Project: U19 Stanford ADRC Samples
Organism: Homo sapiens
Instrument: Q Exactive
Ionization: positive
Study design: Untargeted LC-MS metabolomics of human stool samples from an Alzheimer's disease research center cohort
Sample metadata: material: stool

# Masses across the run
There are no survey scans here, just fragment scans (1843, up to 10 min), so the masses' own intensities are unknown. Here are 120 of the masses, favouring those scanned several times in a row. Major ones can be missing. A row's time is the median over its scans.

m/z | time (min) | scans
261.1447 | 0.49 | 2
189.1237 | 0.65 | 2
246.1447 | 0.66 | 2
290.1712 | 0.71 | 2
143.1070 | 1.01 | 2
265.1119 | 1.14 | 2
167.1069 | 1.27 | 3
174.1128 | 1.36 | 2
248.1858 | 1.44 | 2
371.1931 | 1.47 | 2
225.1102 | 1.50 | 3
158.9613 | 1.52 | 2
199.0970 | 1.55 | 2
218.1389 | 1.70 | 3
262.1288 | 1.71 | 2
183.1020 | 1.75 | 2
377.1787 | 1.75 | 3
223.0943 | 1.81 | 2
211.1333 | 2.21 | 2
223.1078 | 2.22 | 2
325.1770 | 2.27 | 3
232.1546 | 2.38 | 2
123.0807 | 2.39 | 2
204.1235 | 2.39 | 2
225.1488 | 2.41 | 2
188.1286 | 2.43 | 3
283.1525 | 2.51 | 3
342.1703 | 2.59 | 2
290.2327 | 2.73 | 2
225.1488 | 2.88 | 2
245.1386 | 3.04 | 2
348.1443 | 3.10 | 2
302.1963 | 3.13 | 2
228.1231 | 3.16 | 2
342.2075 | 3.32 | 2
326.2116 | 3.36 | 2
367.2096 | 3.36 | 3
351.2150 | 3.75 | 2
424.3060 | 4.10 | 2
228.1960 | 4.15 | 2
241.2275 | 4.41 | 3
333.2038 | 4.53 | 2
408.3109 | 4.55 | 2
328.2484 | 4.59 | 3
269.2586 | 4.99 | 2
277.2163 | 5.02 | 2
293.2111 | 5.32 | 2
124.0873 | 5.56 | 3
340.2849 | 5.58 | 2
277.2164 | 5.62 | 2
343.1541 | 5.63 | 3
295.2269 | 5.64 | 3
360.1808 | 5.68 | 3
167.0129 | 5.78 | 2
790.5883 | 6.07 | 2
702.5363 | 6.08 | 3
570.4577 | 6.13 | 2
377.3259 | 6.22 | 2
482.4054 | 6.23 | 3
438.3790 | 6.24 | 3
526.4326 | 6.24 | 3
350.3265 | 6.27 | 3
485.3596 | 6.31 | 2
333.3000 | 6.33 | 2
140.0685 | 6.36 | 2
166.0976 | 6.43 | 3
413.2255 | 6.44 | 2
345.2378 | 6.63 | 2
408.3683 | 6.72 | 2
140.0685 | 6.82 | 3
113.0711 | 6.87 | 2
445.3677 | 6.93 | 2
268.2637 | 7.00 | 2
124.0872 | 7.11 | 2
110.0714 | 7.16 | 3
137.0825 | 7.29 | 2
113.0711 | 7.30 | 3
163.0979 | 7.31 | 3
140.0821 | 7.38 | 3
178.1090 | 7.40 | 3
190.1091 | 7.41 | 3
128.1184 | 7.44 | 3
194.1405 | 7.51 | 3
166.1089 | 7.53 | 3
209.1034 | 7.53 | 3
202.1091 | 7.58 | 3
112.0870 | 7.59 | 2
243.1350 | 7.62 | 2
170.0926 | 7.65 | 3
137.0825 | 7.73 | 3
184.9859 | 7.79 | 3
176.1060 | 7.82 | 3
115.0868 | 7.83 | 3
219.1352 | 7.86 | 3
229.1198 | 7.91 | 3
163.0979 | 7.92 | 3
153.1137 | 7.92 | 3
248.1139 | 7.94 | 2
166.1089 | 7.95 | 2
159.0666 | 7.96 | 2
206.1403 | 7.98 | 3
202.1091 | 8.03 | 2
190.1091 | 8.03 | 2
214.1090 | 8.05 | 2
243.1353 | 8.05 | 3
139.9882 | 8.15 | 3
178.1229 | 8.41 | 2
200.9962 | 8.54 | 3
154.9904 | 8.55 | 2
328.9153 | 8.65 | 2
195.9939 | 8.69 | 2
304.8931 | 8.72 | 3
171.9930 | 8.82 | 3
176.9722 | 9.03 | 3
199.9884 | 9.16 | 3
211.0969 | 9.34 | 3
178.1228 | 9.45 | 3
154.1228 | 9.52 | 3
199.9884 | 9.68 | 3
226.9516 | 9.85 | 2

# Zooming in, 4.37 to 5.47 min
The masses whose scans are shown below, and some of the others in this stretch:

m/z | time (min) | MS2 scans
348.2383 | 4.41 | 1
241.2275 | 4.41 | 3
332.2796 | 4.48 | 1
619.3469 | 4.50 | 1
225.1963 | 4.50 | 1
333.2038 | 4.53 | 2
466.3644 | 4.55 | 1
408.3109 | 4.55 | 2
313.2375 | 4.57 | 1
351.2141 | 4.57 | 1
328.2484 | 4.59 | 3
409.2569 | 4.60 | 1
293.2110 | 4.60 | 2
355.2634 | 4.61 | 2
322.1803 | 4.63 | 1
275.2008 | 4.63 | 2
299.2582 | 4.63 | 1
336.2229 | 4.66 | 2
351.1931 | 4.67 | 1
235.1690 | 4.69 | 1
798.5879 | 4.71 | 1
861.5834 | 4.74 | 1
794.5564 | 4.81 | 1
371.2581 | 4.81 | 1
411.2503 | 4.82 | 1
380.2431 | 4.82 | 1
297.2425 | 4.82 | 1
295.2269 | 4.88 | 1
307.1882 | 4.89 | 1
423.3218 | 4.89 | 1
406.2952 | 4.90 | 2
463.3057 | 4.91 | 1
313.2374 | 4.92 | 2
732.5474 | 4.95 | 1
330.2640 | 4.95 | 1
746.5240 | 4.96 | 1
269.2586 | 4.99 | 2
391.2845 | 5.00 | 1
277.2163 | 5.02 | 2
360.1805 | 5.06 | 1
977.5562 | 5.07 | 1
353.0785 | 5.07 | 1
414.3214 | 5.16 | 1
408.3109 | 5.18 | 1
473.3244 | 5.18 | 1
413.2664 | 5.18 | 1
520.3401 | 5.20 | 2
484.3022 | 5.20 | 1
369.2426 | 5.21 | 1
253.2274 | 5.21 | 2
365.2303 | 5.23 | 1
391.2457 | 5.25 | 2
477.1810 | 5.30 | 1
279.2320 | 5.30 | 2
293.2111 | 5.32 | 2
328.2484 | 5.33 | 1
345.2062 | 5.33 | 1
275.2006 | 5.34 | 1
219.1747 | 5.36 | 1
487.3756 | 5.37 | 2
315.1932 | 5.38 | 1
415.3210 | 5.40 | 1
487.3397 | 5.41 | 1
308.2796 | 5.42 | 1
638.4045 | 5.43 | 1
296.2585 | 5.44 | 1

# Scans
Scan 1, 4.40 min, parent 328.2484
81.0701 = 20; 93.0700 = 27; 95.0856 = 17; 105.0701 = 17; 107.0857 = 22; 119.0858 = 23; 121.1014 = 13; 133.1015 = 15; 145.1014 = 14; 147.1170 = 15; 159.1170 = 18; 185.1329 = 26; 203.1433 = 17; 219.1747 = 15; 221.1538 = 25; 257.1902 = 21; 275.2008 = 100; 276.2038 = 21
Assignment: Ion C18H34NO4+, likely [M+NH4]+ of C18H30O4; structure open.
Fragment ions: 81.0701 = C6H9+; 93.0700 = C7H9+; 95.0856 = C7H11+; 105.0701 = C8H9+; 107.0857 = C8H11+; 119.0858 = C9H11+; 121.1014 = C9H13+; 133.1015 = C10H13+; 145.1014 = C11H13+; 147.1170 = C11H15+; 159.1170 = C12H15+; 219.1747 = C15H23O+; 257.1902 = C18H25O+; 275.2008 = C18H27O2+

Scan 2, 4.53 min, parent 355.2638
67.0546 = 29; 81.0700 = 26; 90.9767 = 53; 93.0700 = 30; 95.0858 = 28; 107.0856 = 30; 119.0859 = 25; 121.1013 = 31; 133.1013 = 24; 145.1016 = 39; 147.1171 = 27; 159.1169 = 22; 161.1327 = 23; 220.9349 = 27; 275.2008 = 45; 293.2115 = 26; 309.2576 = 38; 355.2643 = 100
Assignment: Tentative composition C24H35O2+. May be an in-source fragment.
Fragment ions: 67.0546 = C5H7+; 81.0700 = C6H9+; 93.0700 = C7H9+; 95.0858 = C7H11+; 107.0856 = C8H11+; 119.0859 = C9H11+; 121.1013 = C9H13+; 133.1013 = C10H13+; 145.1016 = C11H13+; 147.1171 = C11H15+; 159.1169 = C12H15+; 161.1327 = C12H17+; 275.2008 = C18H27O2+; 309.2576 = C23H33+; 355.2643 = C24H35O2+ (precursor)

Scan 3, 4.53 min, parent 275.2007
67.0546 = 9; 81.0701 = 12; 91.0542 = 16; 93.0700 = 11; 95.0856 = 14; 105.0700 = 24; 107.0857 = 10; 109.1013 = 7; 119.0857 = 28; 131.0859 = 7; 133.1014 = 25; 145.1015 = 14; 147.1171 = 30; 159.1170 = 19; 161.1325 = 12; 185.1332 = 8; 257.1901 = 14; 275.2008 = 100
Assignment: Elutes with scan 1, and together they fit one molecule, C18H30O4, as [M+NH4]+ there and [M+H-2H2O]+ here. The ion is then C18H27O2+.
Fragment ions: 67.0546 = C5H7+; 81.0701 = C6H9+; 91.0542 = C7H7+; 93.0700 = C7H9+; 95.0856 = C7H11+; 105.0700 = C8H9+; 107.0857 = C8H11+; 109.1013 = C8H13+; 119.0857 = C9H11+; 131.0859 = C10H11+; 133.1014 = C10H13+; 145.1015 = C11H13+; 147.1171 = C11H15+; 159.1170 = C12H15+; 161.1325 = C12H17+; 185.1332 = C14H17+; 257.1901 = C18H25O+; 275.2008 = C18H27O2+ (precursor)

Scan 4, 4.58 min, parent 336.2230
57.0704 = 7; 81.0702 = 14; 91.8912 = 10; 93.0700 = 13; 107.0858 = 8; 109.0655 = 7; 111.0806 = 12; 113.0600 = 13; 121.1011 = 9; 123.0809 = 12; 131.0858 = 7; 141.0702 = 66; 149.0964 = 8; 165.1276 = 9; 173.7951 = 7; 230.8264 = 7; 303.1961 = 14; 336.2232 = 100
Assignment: Tentative composition C18H32NaO4+. What was isolated is the M+1 isotope of that ion.

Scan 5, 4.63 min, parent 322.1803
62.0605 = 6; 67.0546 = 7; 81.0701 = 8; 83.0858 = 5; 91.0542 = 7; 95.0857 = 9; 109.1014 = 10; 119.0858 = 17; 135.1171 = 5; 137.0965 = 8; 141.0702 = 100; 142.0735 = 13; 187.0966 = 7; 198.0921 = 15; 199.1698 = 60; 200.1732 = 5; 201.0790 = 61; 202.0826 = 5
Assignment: Small ions: 141.0702 C11H9+, 137.0965 C9H13O+, 119.0858 C9H11+, 109.1014 C8H13+, 95.0857 C7H11+, 91.0542 C7H7+, 81.0701 C6H9+, 67.0546 C5H7+, 62.0605 C2H8NO+. No formula scored well. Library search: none.

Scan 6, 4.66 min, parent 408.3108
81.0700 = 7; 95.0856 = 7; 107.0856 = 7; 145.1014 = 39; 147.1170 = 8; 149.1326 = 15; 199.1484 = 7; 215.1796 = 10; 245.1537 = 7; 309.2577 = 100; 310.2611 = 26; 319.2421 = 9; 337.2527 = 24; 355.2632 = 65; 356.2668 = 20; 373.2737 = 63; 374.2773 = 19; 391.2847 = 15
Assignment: C24H38O4, [M+NH4]+: 12-Ketolithocholic acid or an isomer (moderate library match). CC(CCC(=O)O)C1CCC2C3CCC4CC(O)CCC4(C)C3CC(=O)C12C.
Fragment ions: 81.0700 = C6H9+; 95.0856 = C7H11+; 107.0856 = C8H11+; 145.1014 = C11H13+; 147.1170 = C11H15+; 149.1326 = C11H17+; 199.1484 = C15H19+; 215.1796 = C16H23+; 309.2577 = C23H33+; 337.2527 = C24H33O+; 355.2632 = C24H35O2+; 373.2737 = C24H37O3+; 391.2847 = C24H39O4+

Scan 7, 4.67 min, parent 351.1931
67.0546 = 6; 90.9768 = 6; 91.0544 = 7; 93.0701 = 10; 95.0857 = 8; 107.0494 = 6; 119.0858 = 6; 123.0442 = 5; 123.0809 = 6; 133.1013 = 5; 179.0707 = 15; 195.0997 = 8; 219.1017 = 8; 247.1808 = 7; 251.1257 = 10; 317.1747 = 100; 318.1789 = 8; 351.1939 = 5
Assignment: Tentative composition C18H32KO4+. This ion alone may not settle the call.

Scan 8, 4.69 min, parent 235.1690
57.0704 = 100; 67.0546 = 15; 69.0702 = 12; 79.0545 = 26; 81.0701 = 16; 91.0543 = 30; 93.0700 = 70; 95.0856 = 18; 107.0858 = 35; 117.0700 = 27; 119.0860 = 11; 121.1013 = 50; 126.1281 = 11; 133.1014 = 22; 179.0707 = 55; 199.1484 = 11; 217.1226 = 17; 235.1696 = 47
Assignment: Ion formula C15H23O2+; adduct and structure open.
Fragment ions: 57.0704 = C4H9+; 67.0546 = C5H7+; 69.0702 = C5H9+; 79.0545 = C6H7+; 81.0701 = C6H9+; 91.0543 = C7H7+; 93.0700 = C7H9+; 95.0856 = C7H11+; 107.0858 = C8H11+; 117.0700 = C9H9+; 119.0860 = C9H11+; 121.1013 = C9H13+; 133.1014 = C10H13+; 199.1484 = C15H19+; 235.1696 = C15H23O2+ (precursor)

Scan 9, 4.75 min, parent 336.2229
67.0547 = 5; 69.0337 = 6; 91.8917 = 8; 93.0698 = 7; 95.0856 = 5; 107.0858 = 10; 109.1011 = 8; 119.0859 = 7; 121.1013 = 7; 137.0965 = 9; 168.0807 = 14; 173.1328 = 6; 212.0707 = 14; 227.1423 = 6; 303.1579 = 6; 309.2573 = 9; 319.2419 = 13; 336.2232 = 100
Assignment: Tentative composition C18H32NaO4+. What was isolated is the M+1 isotope of that ion.

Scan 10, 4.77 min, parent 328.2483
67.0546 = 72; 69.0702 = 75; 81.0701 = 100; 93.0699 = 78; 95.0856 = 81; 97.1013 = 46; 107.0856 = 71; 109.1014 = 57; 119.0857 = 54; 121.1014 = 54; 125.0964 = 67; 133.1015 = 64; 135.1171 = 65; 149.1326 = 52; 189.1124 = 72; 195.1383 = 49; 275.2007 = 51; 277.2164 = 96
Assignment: Ion formula C18H34NO4+; adduct and structure open.
Fragment ions: 67.0546 = C5H7+; 69.0702 = C5H9+; 81.0701 = C6H9+; 93.0699 = C7H9+; 95.0856 = C7H11+; 97.1013 = C7H13+; 107.0856 = C8H11+; 109.1014 = C8H13+; 119.0857 = C9H11+; 121.1014 = C9H13+; 125.0964 = C8H13O+; 133.1015 = C10H13+; 135.1171 = C10H15+; 149.1326 = C11H17+; 189.1124 = C9H17O4+; 195.1383 = C12H19O2+; 275.2007 = C18H27O2+

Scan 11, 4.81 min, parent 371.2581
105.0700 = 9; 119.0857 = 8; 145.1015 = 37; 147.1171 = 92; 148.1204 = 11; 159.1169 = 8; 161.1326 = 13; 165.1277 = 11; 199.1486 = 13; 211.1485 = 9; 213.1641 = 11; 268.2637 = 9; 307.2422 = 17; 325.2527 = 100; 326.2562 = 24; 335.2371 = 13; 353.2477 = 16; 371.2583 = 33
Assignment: Ion formula C24H35O3+; adduct and structure open. Class: Steroids and steroid derivatives.
Fragment ions: 105.0700 = C8H9+; 119.0857 = C9H11+; 145.1015 = C11H13+; 147.1171 = C11H15+; 159.1169 = C12H15+; 161.1326 = C12H17+; 165.1277 = C11H17O+; 199.1486 = C15H19+; 211.1485 = C16H19+; 213.1641 = C16H21+; 307.2422 = C23H31+; 325.2527 = C23H33O+; 335.2371 = C24H31O+; 353.2477 = C24H33O2+; 371.2583 = C24H35O3+ (precursor)

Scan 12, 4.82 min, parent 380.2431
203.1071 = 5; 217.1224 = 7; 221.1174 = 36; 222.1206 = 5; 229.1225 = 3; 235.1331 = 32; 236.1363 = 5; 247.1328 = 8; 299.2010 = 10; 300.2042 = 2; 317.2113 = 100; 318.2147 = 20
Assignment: Level 3: related to the [M+NH4]+ ion of methyl (4aR)-5,6-dihydroxy-1,1-dimethyl-7-propan-2-yl-2,3,4,9,10,10a-hexahydrophenanthrene-4a-carboxylate, COC(=O)C12CCCC(C)(C)C1CCc1cc(C(C)C)c(O)c(O)c12, with +O (+15.9949 Da). (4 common, 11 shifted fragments) That gives C21H30O5 ([M+NH4]+). Suggests an extra oxygen (hydroxylated or oxidized form). The formula is firmer than the structure.
Fragment ions: 203.1071 = C13H15O2+; 217.1224 = C14H17O2+; 221.1174 = C13H17O3+; 235.1331 = C14H19O3+; 247.1328 = C15H19O3+; 317.2113 = C20H29O3+

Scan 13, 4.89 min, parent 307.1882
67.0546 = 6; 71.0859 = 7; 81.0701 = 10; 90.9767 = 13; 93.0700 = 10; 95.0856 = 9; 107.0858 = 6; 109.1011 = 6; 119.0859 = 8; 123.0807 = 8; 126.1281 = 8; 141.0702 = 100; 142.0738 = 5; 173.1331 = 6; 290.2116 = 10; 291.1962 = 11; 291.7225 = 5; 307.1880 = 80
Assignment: Ion formula C16H28NaO4+; adduct and structure open. This ion alone may not settle the call.
Fragment ions: 67.0546 = C5H7+; 71.0859 = C5H11+; 81.0701 = C6H9+; 93.0700 = C7H9+; 95.0856 = C7H11+; 107.0858 = C8H11+; 109.1011 = C8H13+; 119.0859 = C9H11+; 123.0807 = C8H11O+; 141.0702 = C11H9+; 173.1331 = C13H17+; 307.1880 = C16H28NaO4+ (precursor)

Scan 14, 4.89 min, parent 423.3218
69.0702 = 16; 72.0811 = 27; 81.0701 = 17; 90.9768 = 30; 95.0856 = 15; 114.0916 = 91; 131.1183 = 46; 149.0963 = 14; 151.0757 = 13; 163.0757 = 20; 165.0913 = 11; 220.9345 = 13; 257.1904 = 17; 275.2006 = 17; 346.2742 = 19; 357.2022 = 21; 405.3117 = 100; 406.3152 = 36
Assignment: Ion formula C24H43N2O4+; adduct and structure open.
Fragment ions: 69.0702 = C5H9+; 72.0811 = C4H10N+; 81.0701 = C6H9+; 95.0856 = C7H11+; 114.0916 = C6H12NO+; 131.1183 = C6H15N2O+; 149.0963 = C10H13O+; 151.0757 = C9H11O2+; 163.0757 = C10H11O2+; 165.0913 = C10H13O2+; 275.2006 = C18H27O2+; 346.2742 = C22H36NO2+; 405.3117 = C24H41N2O3+

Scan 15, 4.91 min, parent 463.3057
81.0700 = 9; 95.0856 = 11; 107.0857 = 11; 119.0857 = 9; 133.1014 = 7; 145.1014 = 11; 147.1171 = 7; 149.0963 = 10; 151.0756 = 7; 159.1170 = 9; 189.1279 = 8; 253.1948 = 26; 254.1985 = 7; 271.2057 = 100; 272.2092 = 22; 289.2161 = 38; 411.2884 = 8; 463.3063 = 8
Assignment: Ion C27H43O6+, likely [M+H]+ of C27H42O6; structure open.
Fragment ions: 81.0700 = C6H9+; 95.0856 = C7H11+; 107.0857 = C8H11+; 119.0857 = C9H11+; 133.1014 = C10H13+; 145.1014 = C11H13+; 147.1171 = C11H15+; 149.0963 = C10H13O+; 151.0756 = C9H11O2+; 159.1170 = C12H15+; 189.1279 = C13H17O+; 253.1948 = C19H25+; 271.2057 = C19H27O+; 289.2161 = C19H29O2+; 463.3063 = C27H43O6+ (precursor)

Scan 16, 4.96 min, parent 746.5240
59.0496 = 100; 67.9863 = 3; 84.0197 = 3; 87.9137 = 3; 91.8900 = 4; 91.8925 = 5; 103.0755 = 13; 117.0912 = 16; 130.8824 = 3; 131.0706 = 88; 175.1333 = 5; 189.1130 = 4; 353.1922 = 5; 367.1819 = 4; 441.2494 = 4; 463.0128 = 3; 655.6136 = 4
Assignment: Ion C36H76NO14+, likely [M+NH4]+ of C36H72O14; structure open.
Fragment ions: 59.0496 = C3H7O+; 103.0755 = C5H11O2+; 117.0912 = C6H13O2+; 131.0706 = C6H11O3+; 175.1333 = C9H19O3+; 189.1130 = C9H17O4+
Candidates for C36H72O14 [M+NH4]+, with the chance of each: CC(O)COC(C)COC(C)COC(C)COC(C)COC(C)COC(C)COC(C)COC(C)COC(C)COC(C)COCCC(=O)O: 16%; none of these: 84%

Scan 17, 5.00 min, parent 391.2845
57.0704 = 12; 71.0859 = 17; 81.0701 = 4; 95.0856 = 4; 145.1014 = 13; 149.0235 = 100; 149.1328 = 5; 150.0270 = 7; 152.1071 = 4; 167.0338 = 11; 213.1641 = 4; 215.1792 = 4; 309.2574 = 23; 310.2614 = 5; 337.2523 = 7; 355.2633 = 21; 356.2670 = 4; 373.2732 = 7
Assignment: Ion formula C24H39O4+; adduct and structure open. May be an in-source fragment.
Fragment ions: 57.0704 = C4H9+; 71.0859 = C5H11+; 81.0701 = C6H9+; 95.0856 = C7H11+; 145.1014 = C11H13+; 149.0235 = C8H5O3+; 149.1328 = C11H17+; 167.0338 = C8H7O4+; 309.2574 = C23H33+; 337.2523 = C24H33O+; 355.2633 = C24H35O2+; 373.2732 = C24H37O3+

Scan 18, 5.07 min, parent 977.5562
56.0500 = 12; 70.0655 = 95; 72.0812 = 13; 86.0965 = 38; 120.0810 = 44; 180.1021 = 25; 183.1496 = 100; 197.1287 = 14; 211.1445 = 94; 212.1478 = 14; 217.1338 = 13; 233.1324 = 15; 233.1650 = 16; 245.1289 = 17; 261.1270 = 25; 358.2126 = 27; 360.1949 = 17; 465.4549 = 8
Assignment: Ion C51H77N8O9S+, likely [M+H]+ of C51H76N8O9S; structure open. Class: Carboxylic acids and derivatives.
Fragment ions: 56.0500 = C3H6N+; 70.0655 = C4H8N+; 72.0812 = C4H10N+; 86.0965 = C5H12N+; 120.0810 = C8H10N+; 183.1496 = C10H19N2O+; 217.1338 = C13H17N2O+; 233.1650 = C14H21N2O+
Candidates for C51H76N8O9S [M+H]+, with the chance of each: Cyclolinopeptide E, CCC(C)C1NC(=O)C(Cc2ccccc2)NC(=O)C(C(C)CC)NC(=O)C2CCCN2C(=O)C(Cc2ccccc2)NC(=O)C(C(C)C)NC(=O)C(C(C)CC)NC(=O)C(CC[S+](C)[O-])NC1=O: 19%; CCC(C)C1N=C(O)C(Cc2ccccc2)N=C(O)C(CC(C)C)N=C(O)C2CCCN2C(=O)C(Cc2ccccc2)N=C(O)C(C(C)C)N=C(O)C(CC(C)C)N=C(O)C(CC[S+](C)[O-])N=C1O: 19%; none of these: 62%

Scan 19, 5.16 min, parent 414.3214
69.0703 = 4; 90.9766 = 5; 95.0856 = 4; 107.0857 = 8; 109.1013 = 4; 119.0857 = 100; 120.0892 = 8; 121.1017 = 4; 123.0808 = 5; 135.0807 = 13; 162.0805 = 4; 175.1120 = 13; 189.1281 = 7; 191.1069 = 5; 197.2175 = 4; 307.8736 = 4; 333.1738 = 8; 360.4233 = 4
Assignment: Tentative composition C23H44NO5+.
Fragment ions: 69.0703 = C5H9+; 95.0856 = C7H11+; 107.0857 = C8H11+; 119.0857 = C9H11+; 121.1017 = C9H13+; 123.0808 = C8H11O+; 135.0807 = C9H11O+; 175.1120 = C12H15O+; 189.1281 = C13H17O+; 191.1069 = C12H15O2+

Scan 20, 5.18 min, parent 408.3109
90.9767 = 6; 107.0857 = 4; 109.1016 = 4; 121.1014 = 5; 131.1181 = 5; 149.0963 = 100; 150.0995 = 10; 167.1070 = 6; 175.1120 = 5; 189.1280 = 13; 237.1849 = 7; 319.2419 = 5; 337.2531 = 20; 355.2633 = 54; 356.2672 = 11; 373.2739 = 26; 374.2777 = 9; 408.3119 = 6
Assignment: Ion C24H42NO4+, likely [M+NH4]+ of C24H38O4; structure open.
Fragment ions: 107.0857 = C8H11+; 109.1016 = C8H13+; 121.1014 = C9H13+; 149.0963 = C10H13O+; 167.1070 = C10H15O2+; 175.1120 = C12H15O+; 189.1280 = C13H17O+; 237.1849 = C15H25O2+; 319.2419 = C24H31+; 337.2531 = C24H33O+; 355.2633 = C24H35O2+; 373.2739 = C24H37O3+; 408.3119 = C24H42NO4+ (precursor)
Candidates for C24H38O4 [M+NH4]+, with the chance of each: 3a,7k-chenodeoxy-cholic-acid, CC(CCC(=O)O)C1CCC2C3C(=O)CC4CC(O)CCC4(C)C3CCC12C: 23%; CC(CCC(=O)O)C1CCC2C3CC(=O)C4CC(O)CCC4(C)C3CCC12C: 10%; Apocholic acid, CC(CCC(=O)O)C1CCC2=C3CCC4CC(O)CCC4(C)C3CC(O)C21C: 9%; none of these: 58%

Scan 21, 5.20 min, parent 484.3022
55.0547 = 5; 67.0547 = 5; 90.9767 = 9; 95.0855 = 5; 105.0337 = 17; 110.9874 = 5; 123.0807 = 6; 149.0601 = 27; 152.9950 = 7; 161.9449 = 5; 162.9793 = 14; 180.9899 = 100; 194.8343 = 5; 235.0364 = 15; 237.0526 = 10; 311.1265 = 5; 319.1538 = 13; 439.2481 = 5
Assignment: Small ions: 123.0807 C8H11O+, 95.0855 C7H11+, 55.0547 C4H7+. No formula scored well. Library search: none.

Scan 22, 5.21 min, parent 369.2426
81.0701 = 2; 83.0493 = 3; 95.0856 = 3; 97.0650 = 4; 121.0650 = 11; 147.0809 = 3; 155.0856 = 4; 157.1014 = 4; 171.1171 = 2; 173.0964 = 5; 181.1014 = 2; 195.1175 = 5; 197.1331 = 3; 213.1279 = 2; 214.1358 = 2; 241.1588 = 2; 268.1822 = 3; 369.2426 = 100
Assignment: Ion formula C24H33O3+; adduct and structure open.
Fragment ions: 81.0701 = C6H9+; 83.0493 = C5H7O+; 95.0856 = C7H11+; 97.0650 = C6H9O+; 121.0650 = C8H9O+; 147.0809 = C10H11O+; 155.0856 = C12H11+; 157.1014 = C12H13+; 171.1171 = C13H15+; 173.0964 = C12H13O+; 181.1014 = C14H13+; 195.1175 = C15H15+; 197.1331 = C15H17+; 213.1279 = C15H17O+; 214.1358 = C15H18O+•; 241.1588 = C17H21O+; 268.1822 = C19H24O+•; 369.2426 = C24H33O3+ (precursor)
Candidates, with the chance of each: 7alpha,12alpha-dihydroxy-3-oxochol-4-en-24-oate, CC(CCC(=O)O)C1CCC2C3C(O)CC4=CC(=O)CCC4(C)C3CC(O)C12C as [M+H-2H2O]+: 8%; 12alpha-hydroxy-3-oxochola-4,6-dien-24-oate, CC(CCC(=O)O)C1CCC2C3C=CC4=CC(=O)CCC4(C)C3CC(O)C12C as [M+H-H2O]+: 5%; none of these: 87%

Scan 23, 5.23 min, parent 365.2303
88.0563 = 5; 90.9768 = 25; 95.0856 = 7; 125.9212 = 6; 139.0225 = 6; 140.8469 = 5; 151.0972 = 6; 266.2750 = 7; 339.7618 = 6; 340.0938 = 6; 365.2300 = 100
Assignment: Tentative composition C19H34NaO5+. This ion alone may not settle the call.

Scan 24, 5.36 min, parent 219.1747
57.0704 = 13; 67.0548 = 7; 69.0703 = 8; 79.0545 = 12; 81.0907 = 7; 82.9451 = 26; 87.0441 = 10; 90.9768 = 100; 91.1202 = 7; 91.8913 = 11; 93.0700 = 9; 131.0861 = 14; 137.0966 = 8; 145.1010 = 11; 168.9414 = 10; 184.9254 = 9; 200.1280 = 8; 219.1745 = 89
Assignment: Tentative composition C15H23O+. This ion alone may not settle the call. Much of the strong signal is not assigned to this ion.

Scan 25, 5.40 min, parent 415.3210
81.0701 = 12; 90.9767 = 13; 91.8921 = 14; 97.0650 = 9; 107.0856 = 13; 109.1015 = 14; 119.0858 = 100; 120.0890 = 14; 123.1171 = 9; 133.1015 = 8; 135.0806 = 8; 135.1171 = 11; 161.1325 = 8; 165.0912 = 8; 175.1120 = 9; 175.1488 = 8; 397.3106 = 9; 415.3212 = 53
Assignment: Ion formula C27H43O3+; adduct and structure open.
Fragment ions: 81.0701 = C6H9+; 97.0650 = C6H9O+; 107.0856 = C8H11+; 109.1015 = C8H13+; 119.0858 = C9H11+; 123.1171 = C9H15+; 133.1015 = C10H13+; 135.0806 = C9H11O+; 135.1171 = C10H15+; 161.1325 = C12H17+; 165.0912 = C10H13O2+; 175.1120 = C12H15O+; 175.1488 = C13H19+; 397.3106 = C27H41O2+; 415.3212 = C27H43O3+ (precursor)

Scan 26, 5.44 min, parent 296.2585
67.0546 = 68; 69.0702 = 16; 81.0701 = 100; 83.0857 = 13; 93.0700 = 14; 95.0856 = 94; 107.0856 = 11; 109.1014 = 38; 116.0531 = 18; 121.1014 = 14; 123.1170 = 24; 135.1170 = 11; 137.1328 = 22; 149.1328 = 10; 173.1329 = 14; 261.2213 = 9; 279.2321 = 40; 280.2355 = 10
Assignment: Ion formula C18H34NO2+; adduct and structure open.
Fragment ions: 67.0546 = C5H7+; 69.0702 = C5H9+; 81.0701 = C6H9+; 83.0857 = C6H11+; 93.0700 = C7H9+; 95.0856 = C7H11+; 107.0856 = C8H11+; 109.1014 = C8H13+; 121.1014 = C9H13+; 123.1170 = C9H15+; 135.1170 = C10H15+; 137.1328 = C10H17+; 149.1328 = C11H17+; 261.2213 = C18H29O+; 279.2321 = C18H31O2+

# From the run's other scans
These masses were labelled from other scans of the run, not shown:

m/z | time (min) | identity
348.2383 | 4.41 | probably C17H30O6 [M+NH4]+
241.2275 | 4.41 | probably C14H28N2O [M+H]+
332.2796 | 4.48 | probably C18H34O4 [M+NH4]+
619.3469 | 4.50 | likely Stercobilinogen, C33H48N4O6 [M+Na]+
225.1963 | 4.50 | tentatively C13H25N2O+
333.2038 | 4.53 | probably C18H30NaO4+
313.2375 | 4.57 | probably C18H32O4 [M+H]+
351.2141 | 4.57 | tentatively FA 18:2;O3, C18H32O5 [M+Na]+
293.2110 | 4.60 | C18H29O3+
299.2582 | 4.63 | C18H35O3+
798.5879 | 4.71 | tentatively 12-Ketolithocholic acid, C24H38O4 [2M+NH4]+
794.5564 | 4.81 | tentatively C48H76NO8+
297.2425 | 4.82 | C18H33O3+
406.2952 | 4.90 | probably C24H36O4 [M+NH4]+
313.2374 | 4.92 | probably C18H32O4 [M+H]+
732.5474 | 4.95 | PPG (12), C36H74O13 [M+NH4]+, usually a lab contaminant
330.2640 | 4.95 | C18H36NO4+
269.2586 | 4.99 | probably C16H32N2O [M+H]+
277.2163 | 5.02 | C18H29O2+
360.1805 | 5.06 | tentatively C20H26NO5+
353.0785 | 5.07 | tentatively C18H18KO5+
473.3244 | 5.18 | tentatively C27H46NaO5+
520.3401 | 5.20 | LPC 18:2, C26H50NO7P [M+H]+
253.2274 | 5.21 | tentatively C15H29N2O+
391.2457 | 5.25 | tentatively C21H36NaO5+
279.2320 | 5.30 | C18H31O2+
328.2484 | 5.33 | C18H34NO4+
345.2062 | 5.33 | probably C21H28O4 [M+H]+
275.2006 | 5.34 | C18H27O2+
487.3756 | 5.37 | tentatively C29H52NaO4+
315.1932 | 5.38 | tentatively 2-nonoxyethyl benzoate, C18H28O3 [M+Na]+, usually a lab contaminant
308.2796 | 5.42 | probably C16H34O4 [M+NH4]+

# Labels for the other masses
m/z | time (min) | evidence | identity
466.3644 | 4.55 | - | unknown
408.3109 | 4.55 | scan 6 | tentatively 12-Ketolithocholic acid or an isomer, C24H38O4 [M+NH4]+
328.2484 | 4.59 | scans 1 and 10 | probably C18H30O4 [M+NH4]+
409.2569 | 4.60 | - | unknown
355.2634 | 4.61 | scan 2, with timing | probably [M+H-2H2O]+ of the molecule that gives 408.3109 (tentatively 12-Ketolithocholic acid or an isomer)
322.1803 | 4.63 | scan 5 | unknown
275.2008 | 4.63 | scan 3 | C18H27O2+
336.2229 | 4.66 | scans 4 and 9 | perhaps an isotope peak of C18H32NaO4+
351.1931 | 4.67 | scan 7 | tentatively C18H32KO4+
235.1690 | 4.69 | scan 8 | C15H23O2+
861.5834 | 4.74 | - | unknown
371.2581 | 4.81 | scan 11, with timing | probably [M+H-H2O]+ of the molecule that gives 406.2952 (C24H36O4)
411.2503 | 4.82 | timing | probably [M+Na]+ of the molecule that gives 406.2952 (C24H36O4)
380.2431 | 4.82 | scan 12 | probably C21H30O5 [M+NH4]+
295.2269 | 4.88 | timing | probably [M+H-H2O]+ of the molecule that gives 313.2374 (C18H32O4)
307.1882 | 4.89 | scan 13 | probably C16H28NaO4+
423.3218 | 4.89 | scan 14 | C24H43N2O4+
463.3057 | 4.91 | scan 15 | probably C27H42O6 [M+H]+
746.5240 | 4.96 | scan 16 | probably C36H72O14 [M+NH4]+
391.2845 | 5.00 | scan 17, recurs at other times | C24H39O4+ (perhaps background, or a peak's tail)
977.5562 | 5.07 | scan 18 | probably C51H76N8O9S [M+H]+
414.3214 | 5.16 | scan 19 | tentatively C23H44NO5+
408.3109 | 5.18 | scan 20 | probably C24H38O4 [M+NH4]+
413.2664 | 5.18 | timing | probably [M+Na]+ of the molecule that gives 408.3109 (C24H38O4)
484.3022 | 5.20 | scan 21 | unknown
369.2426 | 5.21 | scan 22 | C24H33O3+
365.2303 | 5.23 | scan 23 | tentatively C19H34NaO5+
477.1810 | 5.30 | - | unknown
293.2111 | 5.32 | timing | probably [M+H]+ of the molecule that gives 315.1932 (tentatively 2-nonoxyethyl benzoate), usually a lab contaminant
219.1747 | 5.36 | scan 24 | tentatively C15H23O+ (the spectrum may be mixed)
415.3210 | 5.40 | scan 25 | C27H43O3+
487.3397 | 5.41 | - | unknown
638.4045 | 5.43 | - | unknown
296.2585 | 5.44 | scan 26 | C18H34NO2+

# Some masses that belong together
- At 4.55 min, 2 masses probably come from one molecule, tentatively 12-Ketolithocholic acid or an isomer (C24H38O4): 408.3109 [M+NH4]+ and 355.2634 [M+H-2H2O]+.
- At 4.90 min, 3 masses probably come from one molecule, C24H36O4: 406.2952 [M+NH4]+, 411.2503 [M+Na]+ and 371.2581 [M+H-H2O]+.
- At 4.92 min, 2 masses probably come from one molecule, C18H32O4: 313.2374 [M+H]+ and 295.2269 [M+H-H2O]+.
- At 5.18 min, 2 masses probably come from one molecule, C24H38O4: 408.3109 [M+NH4]+ and 413.2664 [M+Na]+.
- At 5.38 min, 2 masses probably come from one molecule, tentatively 2-nonoxyethyl benzoate (C18H28O3), usually a lab contaminant: 315.1932 [M+Na]+ and 293.2111 [M+H]+.